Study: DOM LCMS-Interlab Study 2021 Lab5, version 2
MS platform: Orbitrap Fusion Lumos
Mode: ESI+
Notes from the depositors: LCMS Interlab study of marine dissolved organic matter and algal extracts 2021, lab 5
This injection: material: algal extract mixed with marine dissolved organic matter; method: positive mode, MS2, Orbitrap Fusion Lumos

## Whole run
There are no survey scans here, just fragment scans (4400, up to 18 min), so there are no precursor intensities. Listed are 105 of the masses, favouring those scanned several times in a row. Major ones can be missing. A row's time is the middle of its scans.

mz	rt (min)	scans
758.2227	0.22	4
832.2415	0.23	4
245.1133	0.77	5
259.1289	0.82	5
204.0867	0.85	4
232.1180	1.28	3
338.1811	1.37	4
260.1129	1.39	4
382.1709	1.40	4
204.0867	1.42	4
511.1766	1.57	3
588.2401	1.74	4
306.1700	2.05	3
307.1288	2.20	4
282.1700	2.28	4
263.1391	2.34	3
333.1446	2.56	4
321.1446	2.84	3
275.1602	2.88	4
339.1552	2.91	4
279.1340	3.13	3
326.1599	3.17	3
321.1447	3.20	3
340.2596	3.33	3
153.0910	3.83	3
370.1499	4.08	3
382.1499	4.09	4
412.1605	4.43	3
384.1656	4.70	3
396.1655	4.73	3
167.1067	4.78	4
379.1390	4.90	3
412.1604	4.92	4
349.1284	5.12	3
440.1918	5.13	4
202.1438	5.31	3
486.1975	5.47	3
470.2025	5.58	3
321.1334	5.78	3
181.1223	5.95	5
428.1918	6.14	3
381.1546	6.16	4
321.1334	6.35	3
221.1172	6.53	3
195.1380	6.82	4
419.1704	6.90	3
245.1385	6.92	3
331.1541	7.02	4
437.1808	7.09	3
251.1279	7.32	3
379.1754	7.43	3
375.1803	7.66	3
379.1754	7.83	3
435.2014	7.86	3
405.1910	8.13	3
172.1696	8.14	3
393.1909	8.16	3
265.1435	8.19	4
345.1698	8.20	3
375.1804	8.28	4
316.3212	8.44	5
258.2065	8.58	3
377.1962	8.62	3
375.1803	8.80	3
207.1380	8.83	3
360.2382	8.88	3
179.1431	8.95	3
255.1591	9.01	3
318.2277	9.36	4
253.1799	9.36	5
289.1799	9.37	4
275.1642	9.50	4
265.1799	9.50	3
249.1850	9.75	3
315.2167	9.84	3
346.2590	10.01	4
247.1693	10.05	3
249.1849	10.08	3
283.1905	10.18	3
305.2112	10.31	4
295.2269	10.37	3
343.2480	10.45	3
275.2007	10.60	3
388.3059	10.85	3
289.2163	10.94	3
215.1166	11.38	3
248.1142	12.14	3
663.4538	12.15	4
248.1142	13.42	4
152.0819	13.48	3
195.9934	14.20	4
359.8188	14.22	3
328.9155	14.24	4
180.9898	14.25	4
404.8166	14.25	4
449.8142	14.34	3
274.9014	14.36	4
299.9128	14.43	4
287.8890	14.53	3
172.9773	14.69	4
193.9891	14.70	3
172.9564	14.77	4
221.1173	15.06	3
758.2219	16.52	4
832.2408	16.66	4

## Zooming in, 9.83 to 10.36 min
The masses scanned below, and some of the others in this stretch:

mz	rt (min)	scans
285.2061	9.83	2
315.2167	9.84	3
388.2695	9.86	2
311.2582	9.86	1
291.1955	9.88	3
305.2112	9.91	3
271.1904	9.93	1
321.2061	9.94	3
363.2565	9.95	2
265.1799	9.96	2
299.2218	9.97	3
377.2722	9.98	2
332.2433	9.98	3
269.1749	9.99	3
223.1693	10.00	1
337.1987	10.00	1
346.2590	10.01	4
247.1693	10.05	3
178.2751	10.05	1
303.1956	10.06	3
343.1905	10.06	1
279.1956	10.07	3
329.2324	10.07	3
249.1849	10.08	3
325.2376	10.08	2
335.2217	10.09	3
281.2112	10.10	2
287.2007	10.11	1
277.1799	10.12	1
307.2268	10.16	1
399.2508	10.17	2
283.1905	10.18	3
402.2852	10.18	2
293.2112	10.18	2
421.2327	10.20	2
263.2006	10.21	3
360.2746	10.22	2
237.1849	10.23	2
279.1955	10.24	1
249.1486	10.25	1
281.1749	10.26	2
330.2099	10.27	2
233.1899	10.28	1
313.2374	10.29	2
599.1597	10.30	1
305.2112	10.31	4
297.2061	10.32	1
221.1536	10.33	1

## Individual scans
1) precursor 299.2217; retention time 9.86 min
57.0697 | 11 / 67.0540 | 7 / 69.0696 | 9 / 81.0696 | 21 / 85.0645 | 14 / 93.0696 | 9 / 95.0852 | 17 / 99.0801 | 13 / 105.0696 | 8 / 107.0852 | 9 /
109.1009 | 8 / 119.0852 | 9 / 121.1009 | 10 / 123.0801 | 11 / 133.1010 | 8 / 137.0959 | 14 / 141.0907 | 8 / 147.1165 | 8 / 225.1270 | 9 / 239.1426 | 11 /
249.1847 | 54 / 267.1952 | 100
Ion C17H31O4+, likely [M+H]+ of C17H30O4; structure open. Confidence 0.96.
Fragment ions: 57.0697 C4H9+ | 67.0540 C5H7+ | 69.0696 C5H9+ | 81.0696 C6H9+ | 85.0645 C5H9O+ | 93.0696 C7H9+ | 95.0852 C7H11+ | 99.0801 C6H11O+ | 105.0696 C8H9+ | 107.0852 C8H11+ | 109.1009 C8H13+ | 119.0852 C9H11+ | 121.1009 C9H13+ | 123.0801 C8H11O+ | 133.1010 C10H13+ | 137.0959 C9H13O+ | 141.0907 C8H13O2+ | 147.1165 C11H15+ | 249.1847 C16H25O2+ | 267.1952 C16H27O3+ loss of CH4O

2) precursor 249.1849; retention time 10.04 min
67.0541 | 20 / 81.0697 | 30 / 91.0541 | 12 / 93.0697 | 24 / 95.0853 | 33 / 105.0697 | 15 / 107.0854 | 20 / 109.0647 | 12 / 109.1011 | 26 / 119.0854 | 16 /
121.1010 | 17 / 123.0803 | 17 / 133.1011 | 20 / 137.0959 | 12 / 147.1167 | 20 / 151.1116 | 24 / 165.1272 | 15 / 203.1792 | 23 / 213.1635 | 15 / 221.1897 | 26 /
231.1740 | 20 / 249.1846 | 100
Ion formula C16H25O2+; adduct and structure open. Confidence 1.00.
Fragment ions: 67.0541 C5H7+ | 81.0697 C6H9+ | 91.0541 C7H7+ | 93.0697 C7H9+ | 95.0853 C7H11+ | 105.0697 C8H9+ | 107.0854 C8H11+ | 109.0647 C7H9O+ | 109.1011 C8H13+ | 119.0854 C9H11+ | 121.1010 C9H13+ | 123.0803 C8H11O+ | 133.1011 C10H13+ | 137.0959 C9H13O+ | 147.1167 C11H15+ | 151.1116 C10H15O+ loss of C6H10O | 165.1272 C11H17O+ loss of C5H8O | 203.1792 C15H23+ loss of CH2O2 | 213.1635 C16H21+ loss of 2 H2O | 221.1897 C15H25O+ loss of CO | 231.1740 C16H23O+ loss of H2O | 249.1846 C16H25O2+ precursor

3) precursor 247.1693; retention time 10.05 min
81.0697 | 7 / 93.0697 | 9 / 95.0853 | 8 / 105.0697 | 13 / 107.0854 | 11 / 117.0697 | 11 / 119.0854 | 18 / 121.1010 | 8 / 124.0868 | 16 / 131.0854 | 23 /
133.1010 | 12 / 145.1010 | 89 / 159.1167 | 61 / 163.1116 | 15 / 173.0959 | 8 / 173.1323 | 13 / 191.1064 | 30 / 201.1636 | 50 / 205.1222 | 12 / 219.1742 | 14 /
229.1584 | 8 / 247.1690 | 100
Ion formula C16H23O2+; adduct and structure open. Confidence 1.00.
Fragment ions: 81.0697 C6H9+ | 93.0697 C7H9+ | 95.0853 C7H11+ | 105.0697 C8H9+ | 107.0854 C8H11+ | 117.0697 C9H9+ | 119.0854 C9H11+ | 121.1010 C9H13+ | 131.0854 C10H11+ | 133.1010 C10H13+ | 145.1010 C11H13+ | 159.1167 C12H15+ loss of C4H8O2 | 163.1116 C11H15O+ loss of C5H8O | 173.0959 C12H13O+ loss of C4H10O | 173.1323 C13H17+ loss of C3H6O2 | 191.1064 C12H15O2+ loss of C4H8 | 201.1636 C15H21+ loss of CH2O2 | 205.1222 C13H17O2+ loss of C3H6 | 219.1742 C15H23O+ loss of CO | 229.1584 C16H21O+ loss of H2O | 247.1690 C16H23O2+ precursor

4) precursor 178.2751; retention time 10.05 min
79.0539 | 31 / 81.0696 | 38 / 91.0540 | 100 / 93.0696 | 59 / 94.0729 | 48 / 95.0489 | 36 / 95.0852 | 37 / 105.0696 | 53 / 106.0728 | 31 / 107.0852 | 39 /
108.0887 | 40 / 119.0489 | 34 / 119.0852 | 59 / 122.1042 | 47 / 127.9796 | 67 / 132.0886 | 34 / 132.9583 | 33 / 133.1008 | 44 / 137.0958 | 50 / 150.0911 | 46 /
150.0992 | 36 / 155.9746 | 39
No annotation.

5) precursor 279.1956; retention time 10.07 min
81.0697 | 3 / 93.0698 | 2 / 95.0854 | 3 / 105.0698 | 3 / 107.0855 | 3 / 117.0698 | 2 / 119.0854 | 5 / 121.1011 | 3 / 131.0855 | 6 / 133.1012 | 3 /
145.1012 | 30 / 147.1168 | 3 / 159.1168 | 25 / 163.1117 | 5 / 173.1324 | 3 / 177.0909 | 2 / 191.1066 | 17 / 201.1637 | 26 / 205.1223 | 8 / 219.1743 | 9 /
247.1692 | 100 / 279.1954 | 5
Ion formula C17H27O3+; adduct and structure open. Confidence 1.00.
Fragment ions: 119.0854 C9H11+ | 131.0855 C10H11+ | 145.1012 C11H13+ | 159.1168 C12H15+ | 163.1117 C11H15O+ | 191.1066 C12H15O2+ loss of C5H12O | 201.1637 C15H21+ loss of C2H6O3 | 205.1223 C13H17O2+ loss of C4H10O | 219.1743 C15H23O+ loss of C2H4O2 | 247.1692 C16H23O2+ loss of CH4O | 279.1954 C17H27O3+ precursor

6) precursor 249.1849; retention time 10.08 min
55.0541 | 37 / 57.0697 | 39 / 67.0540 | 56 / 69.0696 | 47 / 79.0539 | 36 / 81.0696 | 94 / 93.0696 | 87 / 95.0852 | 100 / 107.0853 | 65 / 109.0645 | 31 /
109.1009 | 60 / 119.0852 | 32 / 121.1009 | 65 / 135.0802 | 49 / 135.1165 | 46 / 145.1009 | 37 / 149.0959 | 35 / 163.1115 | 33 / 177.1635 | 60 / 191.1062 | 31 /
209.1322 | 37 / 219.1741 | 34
Ion formula C16H25O2+; adduct and structure open. Confidence 0.93.
Fragment ions: 55.0541 C4H7+ | 57.0697 C4H9+ | 67.0540 C5H7+ | 69.0696 C5H9+ | 79.0539 C6H7+ | 81.0696 C6H9+ | 93.0696 C7H9+ | 95.0852 C7H11+ | 107.0853 C8H11+ | 109.0645 C7H9O+ | 109.1009 C8H13+ | 119.0852 C9H11+ | 121.1009 C9H13+ | 135.0802 C9H11O+ | 135.1165 C10H15+ | 145.1009 C11H13+ | 149.0959 C10H13O+ | 163.1115 C11H15O+ loss of C5H10O | 177.1635 C13H21+ loss of C3H4O2 | 191.1062 C12H15O2+ loss of C4H10 | 219.1741 C15H23O+ loss of CH2O

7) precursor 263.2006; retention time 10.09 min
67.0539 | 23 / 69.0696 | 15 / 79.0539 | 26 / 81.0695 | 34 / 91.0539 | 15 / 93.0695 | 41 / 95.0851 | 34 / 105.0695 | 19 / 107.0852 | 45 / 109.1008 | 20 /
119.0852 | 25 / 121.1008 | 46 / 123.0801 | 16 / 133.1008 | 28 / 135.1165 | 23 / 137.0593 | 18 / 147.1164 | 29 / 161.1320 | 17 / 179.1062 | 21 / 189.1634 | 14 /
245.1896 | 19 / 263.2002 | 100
Ion formula C17H27O2+; adduct and structure open. Confidence 1.00.
Fragment ions: 67.0539 C5H7+ | 69.0696 C5H9+ | 79.0539 C6H7+ | 81.0695 C6H9+ | 91.0539 C7H7+ | 93.0695 C7H9+ | 95.0851 C7H11+ | 105.0695 C8H9+ | 107.0852 C8H11+ | 109.1008 C8H13+ | 119.0852 C9H11+ | 121.1008 C9H13+ | 123.0801 C8H11O+ | 133.1008 C10H13+ | 135.1165 C10H15+ | 137.0593 C8H9O2+ | 147.1164 C11H15+ | 161.1320 C12H17+ | 179.1062 C11H15O2+ loss of C6H12 | 189.1634 C14H21+ loss of C3H6O2 | 245.1896 C17H25O+ loss of H2O | 263.2002 C17H27O2+ precursor

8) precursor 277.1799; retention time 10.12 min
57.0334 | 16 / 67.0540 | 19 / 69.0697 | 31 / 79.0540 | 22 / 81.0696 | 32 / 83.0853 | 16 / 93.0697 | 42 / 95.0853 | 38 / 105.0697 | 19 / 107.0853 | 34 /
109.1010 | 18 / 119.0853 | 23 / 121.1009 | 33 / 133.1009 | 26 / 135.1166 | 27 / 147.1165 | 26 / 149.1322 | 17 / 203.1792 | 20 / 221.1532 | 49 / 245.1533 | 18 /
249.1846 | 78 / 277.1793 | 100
Ion formula C17H25O3+; adduct and structure open. Confidence 1.00.
Fragment ions: 57.0334 C3H5O+ | 67.0540 C5H7+ | 69.0697 C5H9+ | 79.0540 C6H7+ | 81.0696 C6H9+ | 83.0853 C6H11+ | 93.0697 C7H9+ | 95.0853 C7H11+ | 105.0697 C8H9+ | 107.0853 C8H11+ | 109.1010 C8H13+ | 119.0853 C9H11+ | 121.1009 C9H13+ | 133.1009 C10H13+ | 135.1166 C10H15+ | 147.1165 C11H15+ | 149.1322 C11H17+ | 203.1792 C15H23+ loss of C2H2O3 | 221.1532 C14H21O2+ loss of C3H4O | 245.1533 C16H21O2+ loss of CH4O | 249.1846 C16H25O2+ loss of CO | 277.1793 C17H25O3+ precursor

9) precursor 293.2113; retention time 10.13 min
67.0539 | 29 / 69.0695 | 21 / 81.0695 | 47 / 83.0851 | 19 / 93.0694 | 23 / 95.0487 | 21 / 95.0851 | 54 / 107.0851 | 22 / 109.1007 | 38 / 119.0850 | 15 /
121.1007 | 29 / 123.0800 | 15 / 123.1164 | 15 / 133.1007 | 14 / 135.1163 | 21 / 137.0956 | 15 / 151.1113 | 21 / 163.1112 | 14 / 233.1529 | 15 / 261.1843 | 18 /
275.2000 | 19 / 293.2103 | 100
Ion formula C18H29O3+; adduct and structure open. Confidence 1.00. Likely class: Fatty Acyls.
Fragment ions: 67.0539 C5H7+ | 69.0695 C5H9+ | 81.0695 C6H9+ | 83.0851 C6H11+ | 93.0694 C7H9+ | 95.0487 C6H7O+ | 95.0851 C7H11+ | 107.0851 C8H11+ | 109.1007 C8H13+ | 119.0850 C9H11+ | 121.1007 C9H13+ | 123.0800 C8H11O+ | 123.1164 C9H15+ | 133.1007 C10H13+ | 135.1163 C10H15+ | 137.0956 C9H13O+ | 151.1113 C10H15O+ | 163.1112 C11H15O+ | 233.1529 C15H21O2+ loss of C3H8O | 261.1843 C17H25O2+ loss of CH4O | 275.2000 C18H27O2+ loss of H2O | 293.2103 C18H29O3+ precursor

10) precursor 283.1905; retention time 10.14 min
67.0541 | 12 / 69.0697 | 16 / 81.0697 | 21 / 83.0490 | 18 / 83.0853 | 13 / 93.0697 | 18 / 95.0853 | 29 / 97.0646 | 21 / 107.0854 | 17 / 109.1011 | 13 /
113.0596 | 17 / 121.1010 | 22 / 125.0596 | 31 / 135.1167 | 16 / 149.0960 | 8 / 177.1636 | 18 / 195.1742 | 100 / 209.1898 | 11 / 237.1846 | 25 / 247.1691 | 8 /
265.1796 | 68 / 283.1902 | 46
Ion formula C16H27O4+; adduct and structure open. Confidence 1.00.
Fragment ions: 67.0541 C5H7+ | 69.0697 C5H9+ | 81.0697 C6H9+ | 83.0490 C5H7O+ | 83.0853 C6H11+ | 93.0697 C7H9+ | 95.0853 C7H11+ | 97.0646 C6H9O+ | 107.0854 C8H11+ | 109.1011 C8H13+ | 113.0596 C6H9O2+ | 121.1010 C9H13+ | 125.0596 C7H9O2+ | 135.1167 C10H15+ | 149.0960 C10H13O+ | 177.1636 C13H21+ | 195.1742 C13H23O+ loss of C3H4O3 | 209.1898 C14H25O+ loss of C2H2O3 | 237.1846 C15H25O2+ loss of CH2O2 | 247.1691 C16H23O2+ loss of 2 H2O | 265.1796 C16H25O3+ loss of H2O | 283.1902 C16H27O4+ precursor

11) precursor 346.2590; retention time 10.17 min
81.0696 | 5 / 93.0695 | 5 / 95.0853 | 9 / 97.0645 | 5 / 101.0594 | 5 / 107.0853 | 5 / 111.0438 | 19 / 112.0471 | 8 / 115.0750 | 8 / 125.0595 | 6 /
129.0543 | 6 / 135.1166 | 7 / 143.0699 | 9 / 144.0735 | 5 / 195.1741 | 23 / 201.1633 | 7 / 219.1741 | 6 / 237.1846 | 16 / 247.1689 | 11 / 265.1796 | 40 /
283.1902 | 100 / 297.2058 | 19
Ion C18H36NO5+, likely [M+NH4]+ of C18H32O5; structure open. Confidence 0.95.
Fragment ions: 81.0696 C6H9+ | 93.0695 C7H9+ | 95.0853 C7H11+ | 97.0645 C6H9O+ | 101.0594 C5H9O2+ | 107.0853 C8H11+ | 111.0438 C6H7O2+ | 115.0750 C6H11O2+ | 125.0595 C7H9O2+ | 129.0543 C6H9O3+ | 135.1166 C10H15+ | 143.0699 C7H11O3+ | 195.1741 C13H23O+ | 201.1633 C15H21+ | 219.1741 C15H23O+ | 237.1846 C15H25O2+ | 247.1689 C16H23O2+ | 265.1796 C16H25O3+ | 283.1902 C16H27O4+ | 297.2058 C17H29O4+

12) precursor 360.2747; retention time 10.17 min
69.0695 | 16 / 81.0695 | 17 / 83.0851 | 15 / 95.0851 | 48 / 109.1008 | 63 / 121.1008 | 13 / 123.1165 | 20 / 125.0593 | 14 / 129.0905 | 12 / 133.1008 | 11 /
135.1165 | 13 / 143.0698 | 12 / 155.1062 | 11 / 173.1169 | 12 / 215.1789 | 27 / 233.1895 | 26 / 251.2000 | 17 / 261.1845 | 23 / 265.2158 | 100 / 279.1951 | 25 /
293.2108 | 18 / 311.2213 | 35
Ion formula C19H38NO5+; adduct and structure open. Confidence 0.99.
Fragment ions: 69.0695 C5H9+ | 81.0695 C6H9+ | 83.0851 C6H11+ | 95.0851 C7H11+ | 109.1008 C8H13+ | 121.1008 C9H13+ | 123.1165 C9H15+ | 125.0593 C7H9O2+ | 129.0905 C7H13O2+ | 133.1008 C10H13+ | 135.1165 C10H15+ | 143.0698 C7H11O3+ | 155.1062 C9H15O2+ | 173.1169 C9H17O3+ | 215.1789 C16H23+ | 233.1895 C16H25O+ | 251.2000 C16H27O2+ | 261.1845 C17H25O2+ | 265.2158 C17H29O2+ | 279.1951 C17H27O3+ | 293.2108 C18H29O3+ | 311.2213 C18H31O4+

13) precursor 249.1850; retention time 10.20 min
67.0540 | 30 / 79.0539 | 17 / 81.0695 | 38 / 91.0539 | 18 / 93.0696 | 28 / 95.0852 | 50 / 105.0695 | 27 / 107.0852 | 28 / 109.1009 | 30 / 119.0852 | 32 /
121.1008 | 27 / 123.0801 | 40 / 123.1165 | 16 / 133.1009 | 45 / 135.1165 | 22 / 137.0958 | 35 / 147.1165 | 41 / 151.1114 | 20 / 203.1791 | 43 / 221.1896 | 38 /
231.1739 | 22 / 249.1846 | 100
Ion formula C16H25O2+; adduct and structure open. Confidence 1.00.
Fragment ions: 67.0540 C5H7+ | 79.0539 C6H7+ | 81.0695 C6H9+ | 91.0539 C7H7+ | 93.0696 C7H9+ | 95.0852 C7H11+ | 105.0695 C8H9+ | 107.0852 C8H11+ | 109.1009 C8H13+ | 119.0852 C9H11+ | 121.1008 C9H13+ | 123.0801 C8H11O+ | 123.1165 C9H15+ | 133.1009 C10H13+ | 135.1165 C10H15+ | 137.0958 C9H13O+ | 147.1165 C11H15+ | 151.1114 C10H15O+ loss of C6H10O | 203.1791 C15H23+ loss of CH2O2 | 221.1896 C15H25O+ loss of CO | 231.1739 C16H23O+ loss of H2O | 249.1846 C16H25O2+ precursor

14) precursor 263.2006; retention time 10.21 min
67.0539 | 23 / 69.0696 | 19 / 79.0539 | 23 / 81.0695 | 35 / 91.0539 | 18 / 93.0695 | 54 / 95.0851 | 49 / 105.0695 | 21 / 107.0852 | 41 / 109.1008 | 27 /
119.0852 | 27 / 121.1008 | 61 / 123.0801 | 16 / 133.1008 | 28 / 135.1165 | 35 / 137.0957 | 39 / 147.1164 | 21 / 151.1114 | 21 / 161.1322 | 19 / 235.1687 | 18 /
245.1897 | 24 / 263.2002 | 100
Ion formula C17H27O2+; adduct and structure open. Confidence 1.00.
Fragment ions: 67.0539 C5H7+ | 69.0696 C5H9+ | 79.0539 C6H7+ | 81.0695 C6H9+ | 91.0539 C7H7+ | 93.0695 C7H9+ | 95.0851 C7H11+ | 105.0695 C8H9+ | 107.0852 C8H11+ | 109.1008 C8H13+ | 119.0852 C9H11+ | 121.1008 C9H13+ | 123.0801 C8H11O+ | 133.1008 C10H13+ | 135.1165 C10H15+ | 137.0957 C9H13O+ | 147.1164 C11H15+ | 151.1114 C10H15O+ | 161.1322 C12H17+ | 235.1687 C15H23O2+ loss of C2H4 | 245.1897 C17H25O+ loss of H2O | 263.2002 C17H27O2+ precursor

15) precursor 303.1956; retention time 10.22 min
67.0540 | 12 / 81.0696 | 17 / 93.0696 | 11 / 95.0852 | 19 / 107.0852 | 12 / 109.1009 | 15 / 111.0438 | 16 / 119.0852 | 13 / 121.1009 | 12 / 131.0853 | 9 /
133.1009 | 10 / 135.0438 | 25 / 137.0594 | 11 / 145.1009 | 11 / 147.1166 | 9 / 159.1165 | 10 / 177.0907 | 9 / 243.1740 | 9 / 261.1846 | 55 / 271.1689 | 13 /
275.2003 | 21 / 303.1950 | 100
Ion formula C19H27O3+; adduct and structure open. Confidence 1.00.
Fragment ions: 67.0540 C5H7+ | 81.0696 C6H9+ | 93.0696 C7H9+ | 95.0852 C7H11+ | 107.0852 C8H11+ | 109.1009 C8H13+ | 111.0438 C6H7O2+ | 119.0852 C9H11+ | 121.1009 C9H13+ | 131.0853 C10H11+ | 133.1009 C10H13+ | 135.0438 C8H7O2+ | 137.0594 C8H9O2+ | 145.1009 C11H13+ | 147.1166 C11H15+ | 159.1165 C12H15+ | 177.0907 C11H13O2+ | 243.1740 C17H23O+ loss of C2H4O2 | 261.1846 C17H25O2+ loss of C2H2O | 271.1689 C18H23O2+ loss of CH4O | 275.2003 C18H27O2+ loss of CO | 303.1950 C19H27O3+ precursor

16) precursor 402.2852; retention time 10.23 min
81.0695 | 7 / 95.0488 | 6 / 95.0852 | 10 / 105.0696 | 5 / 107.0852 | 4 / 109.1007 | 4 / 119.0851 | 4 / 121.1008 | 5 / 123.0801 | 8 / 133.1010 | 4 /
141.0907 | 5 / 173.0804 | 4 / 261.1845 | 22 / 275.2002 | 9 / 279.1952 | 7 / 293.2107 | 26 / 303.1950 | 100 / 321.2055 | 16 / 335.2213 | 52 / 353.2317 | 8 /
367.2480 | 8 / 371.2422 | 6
Ion C21H40NO6+, likely [M+NH4]+ of C21H36O6; structure open. Confidence 0.98.
Fragment ions: 81.0695 C6H9+ | 95.0488 C6H7O+ | 95.0852 C7H11+ | 105.0696 C8H9+ | 107.0852 C8H11+ | 109.1007 C8H13+ | 119.0851 C9H11+ | 121.1008 C9H13+ | 123.0801 C8H11O+ | 133.1010 C10H13+ | 141.0907 C8H13O2+ | 173.0804 C8H13O4+ | 275.2002 C18H27O2+ | 293.2107 C18H29O3+ | 303.1950 C19H27O3+ | 321.2055 C19H29O4+ | 335.2213 C20H31O4+ | 353.2317 C20H33O5+ | 367.2480 C21H35O5+ loss of H2O + NH3 | 371.2422 C20H35O6+ loss of CH5N

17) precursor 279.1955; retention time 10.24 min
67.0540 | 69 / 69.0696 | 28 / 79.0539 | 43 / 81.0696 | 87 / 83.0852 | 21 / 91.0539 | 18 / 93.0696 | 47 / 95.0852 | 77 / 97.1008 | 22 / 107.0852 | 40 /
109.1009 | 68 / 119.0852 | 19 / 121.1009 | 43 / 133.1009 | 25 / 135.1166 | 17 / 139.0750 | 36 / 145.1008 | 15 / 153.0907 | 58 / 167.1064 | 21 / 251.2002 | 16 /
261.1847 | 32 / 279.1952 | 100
Ion formula C17H27O3+; adduct and structure open. Confidence 1.00.
Fragment ions: 67.0540 C5H7+ | 69.0696 C5H9+ | 79.0539 C6H7+ | 81.0696 C6H9+ | 83.0852 C6H11+ | 91.0539 C7H7+ | 93.0696 C7H9+ | 95.0852 C7H11+ | 97.1008 C7H13+ | 107.0852 C8H11+ | 109.1009 C8H13+ | 119.0852 C9H11+ | 121.1009 C9H13+ | 133.1009 C10H13+ | 135.1166 C10H15+ | 139.0750 C8H11O2+ | 145.1008 C11H13+ | 153.0907 C9H13O2+ | 167.1064 C10H15O2+ | 251.2002 C16H27O2+ loss of CO | 261.1847 C17H25O2+ loss of H2O | 279.1952 C17H27O3+ precursor

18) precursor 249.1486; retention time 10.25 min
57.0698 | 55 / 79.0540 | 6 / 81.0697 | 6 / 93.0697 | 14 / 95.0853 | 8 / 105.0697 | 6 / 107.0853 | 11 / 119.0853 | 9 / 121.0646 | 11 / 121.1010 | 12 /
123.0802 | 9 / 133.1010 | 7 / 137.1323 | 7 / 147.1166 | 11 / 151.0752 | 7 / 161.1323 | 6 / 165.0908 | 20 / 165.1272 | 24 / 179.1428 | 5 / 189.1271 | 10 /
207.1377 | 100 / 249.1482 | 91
Ion formula C15H21O3+; adduct and structure open. Confidence 1.00.
Fragment ions: 57.0698 C4H9+ | 79.0540 C6H7+ | 81.0697 C6H9+ | 93.0697 C7H9+ | 95.0853 C7H11+ | 105.0697 C8H9+ | 107.0853 C8H11+ | 119.0853 C9H11+ | 121.0646 C8H9O+ | 121.1010 C9H13+ | 123.0802 C8H11O+ | 133.1010 C10H13+ | 137.1323 C10H17+ | 147.1166 C11H15+ | 151.0752 C9H11O2+ loss of C6H10O | 161.1323 C12H17+ loss of C3H4O3 | 165.0908 C10H13O2+ loss of C5H8O | 165.1272 C11H17O+ loss of C4H4O2 | 179.1428 C12H19O+ loss of C3H2O2 | 189.1271 C13H17O+ loss of C2H4O2 | 207.1377 C13H19O2+ loss of C2H2O | 249.1482 C15H21O3+ precursor

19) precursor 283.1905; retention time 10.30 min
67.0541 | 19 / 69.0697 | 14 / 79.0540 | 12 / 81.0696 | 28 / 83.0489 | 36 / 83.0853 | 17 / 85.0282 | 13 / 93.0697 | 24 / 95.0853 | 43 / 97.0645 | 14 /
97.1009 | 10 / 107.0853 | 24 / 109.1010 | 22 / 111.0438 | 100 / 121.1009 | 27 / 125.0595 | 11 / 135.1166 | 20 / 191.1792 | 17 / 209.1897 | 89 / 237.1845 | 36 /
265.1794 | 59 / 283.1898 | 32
Ion formula C16H27O4+; adduct and structure open. Confidence 1.00.
Fragment ions: 67.0541 C5H7+ | 69.0697 C5H9+ | 79.0540 C6H7+ | 81.0696 C6H9+ | 83.0489 C5H7O+ | 83.0853 C6H11+ | 85.0282 C4H5O2+ | 93.0697 C7H9+ | 95.0853 C7H11+ | 97.0645 C6H9O+ | 97.1009 C7H13+ | 107.0853 C8H11+ | 109.1010 C8H13+ | 111.0438 C6H7O2+ | 121.1009 C9H13+ | 125.0595 C7H9O2+ | 135.1166 C10H15+ | 191.1792 C14H23+ loss of C2H4O4 | 209.1897 C14H25O+ loss of C2H2O3 | 237.1845 C15H25O2+ loss of CH2O2 | 265.1794 C16H25O3+ loss of H2O | 283.1898 C16H27O4+ precursor

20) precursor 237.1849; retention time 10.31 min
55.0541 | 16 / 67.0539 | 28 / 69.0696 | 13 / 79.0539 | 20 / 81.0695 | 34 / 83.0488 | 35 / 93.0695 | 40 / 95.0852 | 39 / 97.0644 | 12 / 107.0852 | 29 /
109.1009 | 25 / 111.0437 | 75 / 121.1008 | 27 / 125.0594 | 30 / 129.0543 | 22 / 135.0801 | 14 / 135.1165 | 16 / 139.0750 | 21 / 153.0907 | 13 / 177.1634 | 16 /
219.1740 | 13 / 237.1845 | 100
Ion formula C15H25O2+; adduct and structure open. Confidence 1.00.
Fragment ions: 55.0541 C4H7+ | 67.0539 C5H7+ | 69.0696 C5H9+ | 79.0539 C6H7+ | 81.0695 C6H9+ | 83.0488 C5H7O+ | 93.0695 C7H9+ | 95.0852 C7H11+ | 97.0644 C6H9O+ | 107.0852 C8H11+ | 109.1009 C8H13+ | 111.0437 C6H7O2+ | 121.1008 C9H13+ | 125.0594 C7H9O2+ | 135.0801 C9H11O+ | 135.1165 C10H15+ | 139.0750 C8H11O2+ loss of C7H14 | 153.0907 C9H13O2+ loss of C6H12 | 177.1634 C13H21+ loss of C2H4O2 | 219.1740 C15H23O+ loss of H2O | 237.1845 C15H25O2+ precursor

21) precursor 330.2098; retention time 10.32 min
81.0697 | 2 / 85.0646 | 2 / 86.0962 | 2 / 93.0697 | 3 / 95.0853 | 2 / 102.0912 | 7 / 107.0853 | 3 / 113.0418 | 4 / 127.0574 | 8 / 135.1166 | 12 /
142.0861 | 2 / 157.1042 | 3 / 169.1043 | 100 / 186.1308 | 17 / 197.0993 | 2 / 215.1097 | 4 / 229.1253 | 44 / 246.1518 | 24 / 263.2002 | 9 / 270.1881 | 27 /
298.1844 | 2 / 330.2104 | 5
Ion C17H32NO3S+, likely [M+H]+ of C17H31NO3S; structure open. Confidence 0.91. Likely class: Carboxylic acids and derivatives.
Fragment ions: 102.0912 C5H12NO+ | 127.0574 C7H11S+ | 135.1166 C10H15+ | 169.1043 C10H17S+ | 186.1308 C10H20NS+ | 215.1097 C11H19O2S+ | 229.1253 C12H21O2S+ | 246.1518 C12H24NO2S+ loss of C5H8O | 263.2002 C17H27O2+ | 270.1881 C15H28NOS+ loss of C2H4O2 | 330.2104 C17H32NO3S+ precursor

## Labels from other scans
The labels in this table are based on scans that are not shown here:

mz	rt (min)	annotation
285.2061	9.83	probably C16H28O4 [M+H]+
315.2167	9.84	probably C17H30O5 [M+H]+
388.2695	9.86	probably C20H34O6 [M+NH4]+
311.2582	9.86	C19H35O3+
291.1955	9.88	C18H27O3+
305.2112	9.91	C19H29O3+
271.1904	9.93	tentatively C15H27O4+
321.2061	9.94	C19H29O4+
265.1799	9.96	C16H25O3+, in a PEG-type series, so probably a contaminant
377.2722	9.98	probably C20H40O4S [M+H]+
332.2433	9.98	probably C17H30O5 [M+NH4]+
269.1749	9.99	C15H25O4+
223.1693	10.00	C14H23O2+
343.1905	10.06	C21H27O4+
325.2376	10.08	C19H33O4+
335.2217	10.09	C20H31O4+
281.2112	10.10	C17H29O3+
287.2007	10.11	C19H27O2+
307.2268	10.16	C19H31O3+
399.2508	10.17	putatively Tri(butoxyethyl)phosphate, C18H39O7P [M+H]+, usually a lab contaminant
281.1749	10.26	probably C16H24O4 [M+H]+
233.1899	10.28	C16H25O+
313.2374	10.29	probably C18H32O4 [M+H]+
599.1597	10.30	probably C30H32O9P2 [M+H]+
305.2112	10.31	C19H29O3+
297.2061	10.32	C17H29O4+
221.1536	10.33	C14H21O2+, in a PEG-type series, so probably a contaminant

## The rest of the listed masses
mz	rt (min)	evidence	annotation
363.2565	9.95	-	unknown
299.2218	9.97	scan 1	probably C17H30O4 [M+H]+
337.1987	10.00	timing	probably [M+Na]+ of the molecule that gives 332.2433 (C17H30O5)
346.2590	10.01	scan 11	probably C18H32O5 [M+NH4]+
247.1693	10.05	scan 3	C16H23O2+
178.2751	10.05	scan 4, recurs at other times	unknown (perhaps background, or a peak's tail)
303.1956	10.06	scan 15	C19H27O3+
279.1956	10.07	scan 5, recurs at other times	C17H27O3+ (perhaps background, or a peak's tail)
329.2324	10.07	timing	probably [M+H]+ of the molecule that gives 346.2590 (C18H32O5)
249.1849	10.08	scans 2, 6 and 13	C16H25O2+
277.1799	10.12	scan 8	C17H25O3+
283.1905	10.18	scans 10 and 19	C16H27O4+
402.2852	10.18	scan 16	probably C21H36O6 [M+NH4]+
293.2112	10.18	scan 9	C18H29O3+
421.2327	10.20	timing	probably [M+Na]+ of the molecule that gives 399.2508 (putatively Tri(butoxyethyl)phosphate), usually a lab contaminant
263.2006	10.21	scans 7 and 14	C17H27O2+
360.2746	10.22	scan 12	C19H38NO5+
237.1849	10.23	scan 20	C15H25O2+
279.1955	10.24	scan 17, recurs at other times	C17H27O3+ (perhaps background, or a peak's tail)
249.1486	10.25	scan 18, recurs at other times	C15H21O3+ (perhaps background, or a peak's tail)
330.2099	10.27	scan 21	probably C17H31NO3S [M+H]+

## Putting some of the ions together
- At 9.98 min, 2 masses probably come from one molecule, C17H30O5: 332.2433 [M+NH4]+ and 337.1987 [M+Na]+.
- At 10.01 min, 2 masses probably come from one molecule, C18H32O5: 346.2590 [M+NH4]+ and 329.2324 [M+H]+.
- At 10.17 min, 2 masses probably come from one molecule, putatively Tri(butoxyethyl)phosphate (C18H39O7P), usually a lab contaminant: 399.2508 [M+H]+ and 421.2327 [M+Na]+.